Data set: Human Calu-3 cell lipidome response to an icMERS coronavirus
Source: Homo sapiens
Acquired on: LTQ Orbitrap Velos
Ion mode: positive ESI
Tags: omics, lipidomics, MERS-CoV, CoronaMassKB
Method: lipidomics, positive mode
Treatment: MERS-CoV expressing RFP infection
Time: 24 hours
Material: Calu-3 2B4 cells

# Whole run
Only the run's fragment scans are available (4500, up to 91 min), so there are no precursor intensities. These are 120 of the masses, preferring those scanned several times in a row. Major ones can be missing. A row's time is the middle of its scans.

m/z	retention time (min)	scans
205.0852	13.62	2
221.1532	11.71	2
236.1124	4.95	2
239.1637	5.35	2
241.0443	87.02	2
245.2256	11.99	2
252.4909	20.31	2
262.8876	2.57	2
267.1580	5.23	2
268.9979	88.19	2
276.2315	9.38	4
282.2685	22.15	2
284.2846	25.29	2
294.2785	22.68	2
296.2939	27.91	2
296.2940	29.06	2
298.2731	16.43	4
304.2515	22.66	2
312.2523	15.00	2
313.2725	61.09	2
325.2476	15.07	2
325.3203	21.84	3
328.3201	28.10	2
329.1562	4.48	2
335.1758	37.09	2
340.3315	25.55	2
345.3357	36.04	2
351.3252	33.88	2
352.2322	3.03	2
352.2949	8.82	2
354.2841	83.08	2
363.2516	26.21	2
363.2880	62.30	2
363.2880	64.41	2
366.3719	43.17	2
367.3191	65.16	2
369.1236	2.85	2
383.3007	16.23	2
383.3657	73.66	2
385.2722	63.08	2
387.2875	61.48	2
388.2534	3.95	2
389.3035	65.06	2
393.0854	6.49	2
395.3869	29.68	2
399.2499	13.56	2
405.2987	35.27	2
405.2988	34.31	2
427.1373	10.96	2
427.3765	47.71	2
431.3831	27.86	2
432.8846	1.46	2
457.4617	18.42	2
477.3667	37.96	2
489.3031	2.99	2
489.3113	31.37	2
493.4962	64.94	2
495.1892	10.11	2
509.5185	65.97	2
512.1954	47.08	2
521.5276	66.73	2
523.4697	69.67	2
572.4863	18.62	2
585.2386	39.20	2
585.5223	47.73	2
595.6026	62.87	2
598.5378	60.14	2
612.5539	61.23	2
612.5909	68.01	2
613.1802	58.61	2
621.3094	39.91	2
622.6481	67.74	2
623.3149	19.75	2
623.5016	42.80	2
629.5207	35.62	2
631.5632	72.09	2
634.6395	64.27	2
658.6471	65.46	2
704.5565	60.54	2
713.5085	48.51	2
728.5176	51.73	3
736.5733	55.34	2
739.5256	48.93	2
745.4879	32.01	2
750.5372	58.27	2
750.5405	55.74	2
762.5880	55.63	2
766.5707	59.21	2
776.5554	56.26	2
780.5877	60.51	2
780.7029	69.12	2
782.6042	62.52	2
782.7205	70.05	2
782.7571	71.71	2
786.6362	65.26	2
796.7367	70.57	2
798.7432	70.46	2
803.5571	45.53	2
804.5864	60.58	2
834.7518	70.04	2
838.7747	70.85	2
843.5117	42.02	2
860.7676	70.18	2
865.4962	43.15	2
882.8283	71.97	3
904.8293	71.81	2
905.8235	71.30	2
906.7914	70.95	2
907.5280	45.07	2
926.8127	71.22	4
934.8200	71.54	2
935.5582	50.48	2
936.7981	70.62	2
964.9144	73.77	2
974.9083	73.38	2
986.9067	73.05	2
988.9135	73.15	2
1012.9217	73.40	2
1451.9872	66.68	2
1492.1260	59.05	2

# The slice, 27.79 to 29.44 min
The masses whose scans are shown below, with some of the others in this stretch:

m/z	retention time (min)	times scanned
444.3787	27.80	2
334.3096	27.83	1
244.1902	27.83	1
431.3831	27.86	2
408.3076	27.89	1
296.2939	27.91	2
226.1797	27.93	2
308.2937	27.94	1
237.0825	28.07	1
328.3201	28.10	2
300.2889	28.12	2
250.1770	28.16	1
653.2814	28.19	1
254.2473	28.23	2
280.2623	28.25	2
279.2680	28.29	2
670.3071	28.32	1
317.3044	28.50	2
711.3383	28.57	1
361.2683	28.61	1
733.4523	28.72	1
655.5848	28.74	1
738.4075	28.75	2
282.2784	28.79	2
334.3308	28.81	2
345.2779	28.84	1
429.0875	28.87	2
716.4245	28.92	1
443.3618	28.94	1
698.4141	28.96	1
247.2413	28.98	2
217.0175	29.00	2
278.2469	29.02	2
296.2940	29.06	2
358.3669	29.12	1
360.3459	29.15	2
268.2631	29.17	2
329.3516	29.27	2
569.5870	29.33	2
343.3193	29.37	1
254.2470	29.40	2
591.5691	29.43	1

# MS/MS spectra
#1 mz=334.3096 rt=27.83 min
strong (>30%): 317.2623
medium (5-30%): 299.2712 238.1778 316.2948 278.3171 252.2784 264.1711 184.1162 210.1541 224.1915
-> Ion formula probably C22H40NO+. Much of the strong signal is not assigned to this ion.

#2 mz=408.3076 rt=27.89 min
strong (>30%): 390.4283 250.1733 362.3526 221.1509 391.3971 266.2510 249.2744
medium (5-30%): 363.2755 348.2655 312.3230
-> Ion formula probably C24H42NO4+. A better scan would help confirm this. Much of the strong signal is not assigned to this ion.

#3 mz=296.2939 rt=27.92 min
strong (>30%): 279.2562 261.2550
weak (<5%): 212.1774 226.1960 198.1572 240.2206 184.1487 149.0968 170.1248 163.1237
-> The ion is C19H38NO+. A better scan would help confirm this.

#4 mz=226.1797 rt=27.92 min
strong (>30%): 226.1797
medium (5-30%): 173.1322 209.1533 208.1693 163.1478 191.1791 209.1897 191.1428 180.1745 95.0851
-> The ion is C13H24NO2+. (p = 1.00).
Peak assignments: 226.1797 = C13H24NO2+ (precursor); 209.1533 = C13H21O2+; 208.1693 = C13H22NO+; 191.1428 = C13H19O+; 180.1745 = C12H22N+; 173.1322 = C13H17+; 163.1478 = C12H19+; 95.0851 = C7H11+

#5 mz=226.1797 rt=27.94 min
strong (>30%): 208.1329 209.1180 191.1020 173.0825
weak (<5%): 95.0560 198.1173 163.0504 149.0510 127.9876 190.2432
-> The ion is C13H24NO2+. A better scan would help confirm this. Much of the strong signal is not assigned to this ion.

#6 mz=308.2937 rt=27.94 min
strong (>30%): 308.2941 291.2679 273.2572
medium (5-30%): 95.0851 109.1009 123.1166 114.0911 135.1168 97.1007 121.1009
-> Likely the lipid FA 20:2 amide (C20H37NO, [M+H]+). (p = 0.88).
Peak assignments: 308.2941 = C20H38NO+ (precursor); 291.2679 = C20H35O+; 273.2572 = C20H33+; 135.1168 = C10H15+; 123.1166 = C9H15+; 121.1009 = C9H13+; 114.0911 = C6H12NO+; 109.1009 = C8H13+; 97.1007 = C7H13+; 95.0851 = C7H11+

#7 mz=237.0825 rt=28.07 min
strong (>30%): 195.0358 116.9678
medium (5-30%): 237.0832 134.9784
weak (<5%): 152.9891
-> Reads as inorganic or metal-containing ion. (p = 0.93)

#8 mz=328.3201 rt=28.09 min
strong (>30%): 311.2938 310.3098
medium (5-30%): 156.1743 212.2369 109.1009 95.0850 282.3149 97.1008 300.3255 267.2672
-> Likely NAE 18:0, CCCCCCCCCCCCCCCCCC(=O)NCCO or a close isomer (C20H41NO2, [M+H]+). (p = 0.71). Class: Organonitrogen compounds.
Peak assignments: 311.2938 = C20H39O2+; 310.3098 = C20H40NO+; 300.3255 = C19H42NO+; 282.3149 = C19H40N+; 267.2672 = C18H35O+; 212.2369 = C14H30N+; 156.1743 = C10H22N+; 109.1009 = C8H13+; 97.1008 = C7H13+; 95.0850 = C7H11+

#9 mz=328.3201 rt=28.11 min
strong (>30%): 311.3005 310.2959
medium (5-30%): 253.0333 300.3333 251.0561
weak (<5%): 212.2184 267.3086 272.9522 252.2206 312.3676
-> The ion is C20H42NO2+. Much of the strong signal is not assigned to this ion.

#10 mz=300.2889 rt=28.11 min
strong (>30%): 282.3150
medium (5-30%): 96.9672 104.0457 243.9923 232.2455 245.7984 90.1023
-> The ion is C18H38NO2+.

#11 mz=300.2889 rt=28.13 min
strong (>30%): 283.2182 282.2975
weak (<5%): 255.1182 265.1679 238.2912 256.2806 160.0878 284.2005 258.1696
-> The ion is C18H38NO2+. Much of the strong signal is not assigned to this ion.

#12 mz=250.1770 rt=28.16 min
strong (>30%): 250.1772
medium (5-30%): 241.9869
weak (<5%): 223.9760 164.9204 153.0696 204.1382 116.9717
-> Reads as inorganic or metal-containing ion. (p = 0.80)

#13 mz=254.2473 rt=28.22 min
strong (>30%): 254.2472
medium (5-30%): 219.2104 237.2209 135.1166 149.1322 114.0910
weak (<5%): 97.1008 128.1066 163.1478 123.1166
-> C16H32NO+; most likely C16H31NO as [M+H]+. No structure assigned. (p = 0.91). Class: Fatty Acyls.
Peak assignments: 254.2472 = C16H32NO+ (precursor); 237.2209 = C16H29O+; 219.2104 = C16H27+; 135.1166 = C10H15+; 128.1066 = C7H14NO+; 123.1166 = C9H15+; 114.0910 = C6H12NO+; 97.1008 = C7H13+

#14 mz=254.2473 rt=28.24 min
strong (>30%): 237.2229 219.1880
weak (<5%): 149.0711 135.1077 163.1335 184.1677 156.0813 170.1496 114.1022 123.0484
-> The ion is C16H32NO+. A better scan would help confirm this.

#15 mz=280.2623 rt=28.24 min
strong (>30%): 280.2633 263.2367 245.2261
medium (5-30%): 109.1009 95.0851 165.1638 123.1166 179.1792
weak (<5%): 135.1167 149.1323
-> The ion is C18H34NO+. (p = 1.00). Class: Fatty Acyls.
Peak assignments: 280.2633 = C18H34NO+ (precursor); 263.2367 = C18H31O+; 245.2261 = C18H29+; 179.1792 = C13H23+; 165.1638 = C12H21+; 149.1323 = C11H17+; 135.1167 = C10H15+; 123.1166 = C9H15+; 109.1009 = C8H13+; 95.0851 = C7H11+

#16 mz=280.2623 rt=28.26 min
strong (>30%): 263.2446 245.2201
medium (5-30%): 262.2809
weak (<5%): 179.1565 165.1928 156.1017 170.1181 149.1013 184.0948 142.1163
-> Ion formula probably C18H34NO+. Much of the strong signal is not assigned to this ion.

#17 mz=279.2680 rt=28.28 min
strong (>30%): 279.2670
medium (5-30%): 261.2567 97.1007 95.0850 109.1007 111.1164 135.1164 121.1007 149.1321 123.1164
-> Tentatively the lipid FA 19:1 (C19H36O2, [M+H-H2O]+). (p = 0.52).
Peak assignments: 279.2670 = C19H35O+ (precursor); 261.2567 = C19H33+; 149.1321 = C11H17+; 135.1164 = C10H15+; 123.1164 = C9H15+; 121.1007 = C9H13+; 111.1164 = C8H15+; 109.1007 = C8H13+; 97.1007 = C7H13+; 95.0850 = C7H11+

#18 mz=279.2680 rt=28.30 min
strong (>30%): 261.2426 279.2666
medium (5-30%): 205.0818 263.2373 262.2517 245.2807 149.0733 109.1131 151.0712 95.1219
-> The ion is C19H35O+. A better scan would help confirm this. Much of the strong signal is not assigned to this ion.

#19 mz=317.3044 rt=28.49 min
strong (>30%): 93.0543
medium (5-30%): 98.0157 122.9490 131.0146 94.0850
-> The ion is C19H41O3+. (p = 0.92).
Peak assignments: 93.0543 = C3H9O3+

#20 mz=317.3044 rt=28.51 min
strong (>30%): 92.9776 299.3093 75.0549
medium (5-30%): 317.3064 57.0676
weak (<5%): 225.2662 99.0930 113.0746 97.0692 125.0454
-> Ion formula probably C19H41O3+. A better scan would help confirm this. Much of the strong signal is not assigned to this ion.

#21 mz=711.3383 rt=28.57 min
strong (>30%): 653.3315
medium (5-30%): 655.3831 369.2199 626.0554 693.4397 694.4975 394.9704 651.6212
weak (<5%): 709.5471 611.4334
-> Tentative formulas, best first: C36H55O12S+ 0.11. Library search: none.

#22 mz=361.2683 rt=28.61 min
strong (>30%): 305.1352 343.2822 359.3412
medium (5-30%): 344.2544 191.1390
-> Ion formula probably C21H38NaO3+. Another ion of the same compound would help confirm this.

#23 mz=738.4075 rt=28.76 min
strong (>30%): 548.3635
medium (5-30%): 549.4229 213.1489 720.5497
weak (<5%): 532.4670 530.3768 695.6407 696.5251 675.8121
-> Tentative formulas, best first: C35H66NO11P2+ 0.10. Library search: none.

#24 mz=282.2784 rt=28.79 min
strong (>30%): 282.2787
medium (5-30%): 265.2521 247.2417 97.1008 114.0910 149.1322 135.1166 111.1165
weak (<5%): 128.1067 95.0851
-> Tentatively the lipid FA 18:1 amide (C18H35NO, [M+H]+). (p = 0.56).
Peak assignments: 282.2787 = C18H36NO+ (precursor); 265.2521 = C18H33O+; 247.2417 = C18H31+; 149.1322 = C11H17+; 135.1166 = C10H15+; 128.1067 = C7H14NO+; 114.0910 = C6H12NO+; 111.1165 = C8H15+; 97.1008 = C7H13+; 95.0851 = C7H11+

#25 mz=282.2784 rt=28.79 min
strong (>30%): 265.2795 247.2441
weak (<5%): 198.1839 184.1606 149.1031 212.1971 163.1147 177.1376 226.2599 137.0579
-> Ion formula probably C18H36NO+. A better scan would help confirm this. Much of the strong signal is not assigned to this ion.

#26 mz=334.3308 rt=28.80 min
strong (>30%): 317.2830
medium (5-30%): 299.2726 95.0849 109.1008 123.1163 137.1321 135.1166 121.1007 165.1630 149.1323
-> Low-mass fragments fit 123.1163 C9H15+, 121.1007 C9H13+, 109.1008 C8H13+, 95.0849 C7H11+. No formula scored well. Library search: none.

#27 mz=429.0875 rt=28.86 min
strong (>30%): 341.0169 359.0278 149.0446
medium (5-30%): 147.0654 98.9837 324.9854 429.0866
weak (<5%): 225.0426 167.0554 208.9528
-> Reads as siloxane background ion. (p = 0.95)

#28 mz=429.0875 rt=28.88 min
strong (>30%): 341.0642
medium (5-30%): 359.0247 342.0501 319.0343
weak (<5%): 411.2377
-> Reads as siloxane background ion. A better scan would help confirm this. (p = 0.93)

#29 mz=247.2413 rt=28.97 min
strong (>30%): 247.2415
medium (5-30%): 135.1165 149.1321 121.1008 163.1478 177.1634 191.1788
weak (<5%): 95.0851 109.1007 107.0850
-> The ion is C18H31+. (p = 1.00).
Peak assignments: 247.2415 = C18H31+ (precursor); 191.1788 = C14H23+; 177.1634 = C13H21+; 163.1478 = C12H19+; 149.1321 = C11H17+; 135.1165 = C10H15+; 121.1008 = C9H13+; 109.1007 = C8H13+; 107.0850 = C8H11+; 95.0851 = C7H11+

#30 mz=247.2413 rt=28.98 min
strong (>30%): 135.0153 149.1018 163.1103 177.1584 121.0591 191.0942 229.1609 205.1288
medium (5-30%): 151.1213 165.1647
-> The ion is C18H31+. A better scan would help confirm this. Much of the strong signal is not assigned to this ion.

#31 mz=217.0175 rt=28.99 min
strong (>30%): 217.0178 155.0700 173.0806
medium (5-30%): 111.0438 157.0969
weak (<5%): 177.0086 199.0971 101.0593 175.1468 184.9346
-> Low-mass fragments fit 111.0438 C6H7O2+. No formula scored well. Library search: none.

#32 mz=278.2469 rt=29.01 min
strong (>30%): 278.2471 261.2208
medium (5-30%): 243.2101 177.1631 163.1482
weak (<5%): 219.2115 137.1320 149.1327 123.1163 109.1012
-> The ion is C18H32NO+. (p = 0.99).
Peak assignments: 278.2471 = C18H32NO+ (precursor); 261.2208 = C18H29O+; 243.2101 = C18H27+; 177.1631 = C13H21+; 163.1482 = C12H19+; 149.1327 = C11H17+; 137.1320 = C10H17+; 123.1163 = C9H15+; 109.1012 = C8H13+

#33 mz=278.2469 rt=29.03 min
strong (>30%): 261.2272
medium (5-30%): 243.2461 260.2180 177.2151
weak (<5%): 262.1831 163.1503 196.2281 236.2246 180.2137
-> The ion is C18H32NO+. A better scan would help confirm this. Much of the strong signal is not assigned to this ion.

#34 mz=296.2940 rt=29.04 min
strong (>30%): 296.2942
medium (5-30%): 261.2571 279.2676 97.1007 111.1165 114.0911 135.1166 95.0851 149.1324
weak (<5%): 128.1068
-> The ion is C19H38NO+. (p = 1.00).
Peak assignments: 296.2942 = C19H38NO+ (precursor); 279.2676 = C19H35O+; 261.2571 = C19H33+; 149.1324 = C11H17+; 135.1166 = C10H15+; 128.1068 = C7H14NO+; 114.0911 = C6H12NO+; 111.1165 = C8H15+; 97.1007 = C7H13+; 95.0851 = C7H11+

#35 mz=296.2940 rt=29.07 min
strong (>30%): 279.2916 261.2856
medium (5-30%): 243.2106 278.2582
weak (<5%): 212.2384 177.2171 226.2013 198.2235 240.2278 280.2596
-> Ion formula probably C19H38NO+. (p = 0.72)

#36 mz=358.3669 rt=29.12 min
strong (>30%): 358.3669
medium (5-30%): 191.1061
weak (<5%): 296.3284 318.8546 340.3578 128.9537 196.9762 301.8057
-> C22H48NO2+; most likely C22H47NO2 as [M+H]+. No structure assigned.

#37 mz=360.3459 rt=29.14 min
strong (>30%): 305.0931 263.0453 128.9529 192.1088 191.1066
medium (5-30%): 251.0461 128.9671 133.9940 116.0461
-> Ion formula probably C21H46NO3+. A better scan would help confirm this.

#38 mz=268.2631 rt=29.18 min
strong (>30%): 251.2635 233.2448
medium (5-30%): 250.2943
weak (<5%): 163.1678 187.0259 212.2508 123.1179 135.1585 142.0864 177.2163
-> Ion formula probably C17H34NO+. A better scan would help confirm this. Much of the strong signal is not assigned to this ion.

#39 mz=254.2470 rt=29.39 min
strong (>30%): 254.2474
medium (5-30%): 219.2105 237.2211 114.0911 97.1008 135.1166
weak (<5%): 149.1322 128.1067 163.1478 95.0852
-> C16H32NO+; most likely C16H31NO as [M+H]+. No structure assigned. (p = 0.91). Class: Fatty Acyls.
Peak assignments: 254.2474 = C16H32NO+ (precursor); 237.2211 = C16H29O+; 219.2105 = C16H27+; 135.1166 = C10H15+; 128.1067 = C7H14NO+; 114.0911 = C6H12NO+; 97.1008 = C7H13+; 95.0852 = C7H11+

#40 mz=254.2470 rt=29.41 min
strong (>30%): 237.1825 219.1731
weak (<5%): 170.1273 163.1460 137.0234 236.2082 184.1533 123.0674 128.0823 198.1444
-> The ion is C16H32NO+. A better scan would help confirm this. Much of the strong signal is not assigned to this ion.

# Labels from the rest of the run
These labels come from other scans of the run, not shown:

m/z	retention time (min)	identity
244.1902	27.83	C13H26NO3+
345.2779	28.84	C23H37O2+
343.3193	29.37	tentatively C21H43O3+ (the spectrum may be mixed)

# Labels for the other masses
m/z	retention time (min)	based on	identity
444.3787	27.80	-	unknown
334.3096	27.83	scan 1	tentatively C22H40NO+ (the spectrum may be mixed)
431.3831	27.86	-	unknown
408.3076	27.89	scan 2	tentatively C24H42NO4+ (the spectrum may be mixed)
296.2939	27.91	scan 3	probably C19H38NO+
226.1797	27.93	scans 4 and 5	C13H24NO2+
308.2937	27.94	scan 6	likely FA 20:2 amide, C20H37NO [M+H]+
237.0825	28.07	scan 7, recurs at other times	probably an inorganic or metal-containing ion (perhaps background, or a peak's tail)
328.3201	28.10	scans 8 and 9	likely NAE 18:0 or an isomer, C20H41NO2 [M+H]+
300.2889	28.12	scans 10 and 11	probably C18H38NO2+
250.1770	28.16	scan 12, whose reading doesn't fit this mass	unknown
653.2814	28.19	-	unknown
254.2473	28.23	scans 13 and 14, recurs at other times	probably C16H31NO [M+H]+ (perhaps background, or a peak's tail)
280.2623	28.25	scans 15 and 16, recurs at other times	C18H34NO+ (perhaps background, or a peak's tail)
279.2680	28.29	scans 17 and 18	tentatively FA 19:1, C19H36O2 [M+H-H2O]+
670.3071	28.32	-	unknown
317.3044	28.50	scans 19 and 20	C19H41O3+
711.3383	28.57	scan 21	unknown
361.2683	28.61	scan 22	tentatively C21H38NaO3+
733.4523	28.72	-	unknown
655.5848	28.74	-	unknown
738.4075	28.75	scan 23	unknown
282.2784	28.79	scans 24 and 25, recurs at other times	tentatively FA 18:1 amide, C18H35NO [M+H]+, usually a lab contaminant (perhaps background, or a peak's tail)
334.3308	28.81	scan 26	unknown
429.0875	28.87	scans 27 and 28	probably a siloxane background ion
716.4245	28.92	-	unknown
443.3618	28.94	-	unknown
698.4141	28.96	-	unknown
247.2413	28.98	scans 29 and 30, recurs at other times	C18H31+ (perhaps background, or a peak's tail)
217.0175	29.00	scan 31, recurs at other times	unknown (perhaps background, or a peak's tail)
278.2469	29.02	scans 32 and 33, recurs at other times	C18H32NO+ (perhaps background, or a peak's tail)
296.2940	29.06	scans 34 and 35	C19H38NO+
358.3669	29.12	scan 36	probably C22H47NO2 [M+H]+
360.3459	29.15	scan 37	tentatively C21H46NO3+
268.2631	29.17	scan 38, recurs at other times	tentatively C17H34NO+ (the spectrum may be mixed) (perhaps background, or a peak's tail)
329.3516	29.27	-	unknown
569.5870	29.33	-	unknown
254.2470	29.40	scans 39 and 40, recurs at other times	probably C16H31NO [M+H]+ (perhaps background, or a peak's tail)
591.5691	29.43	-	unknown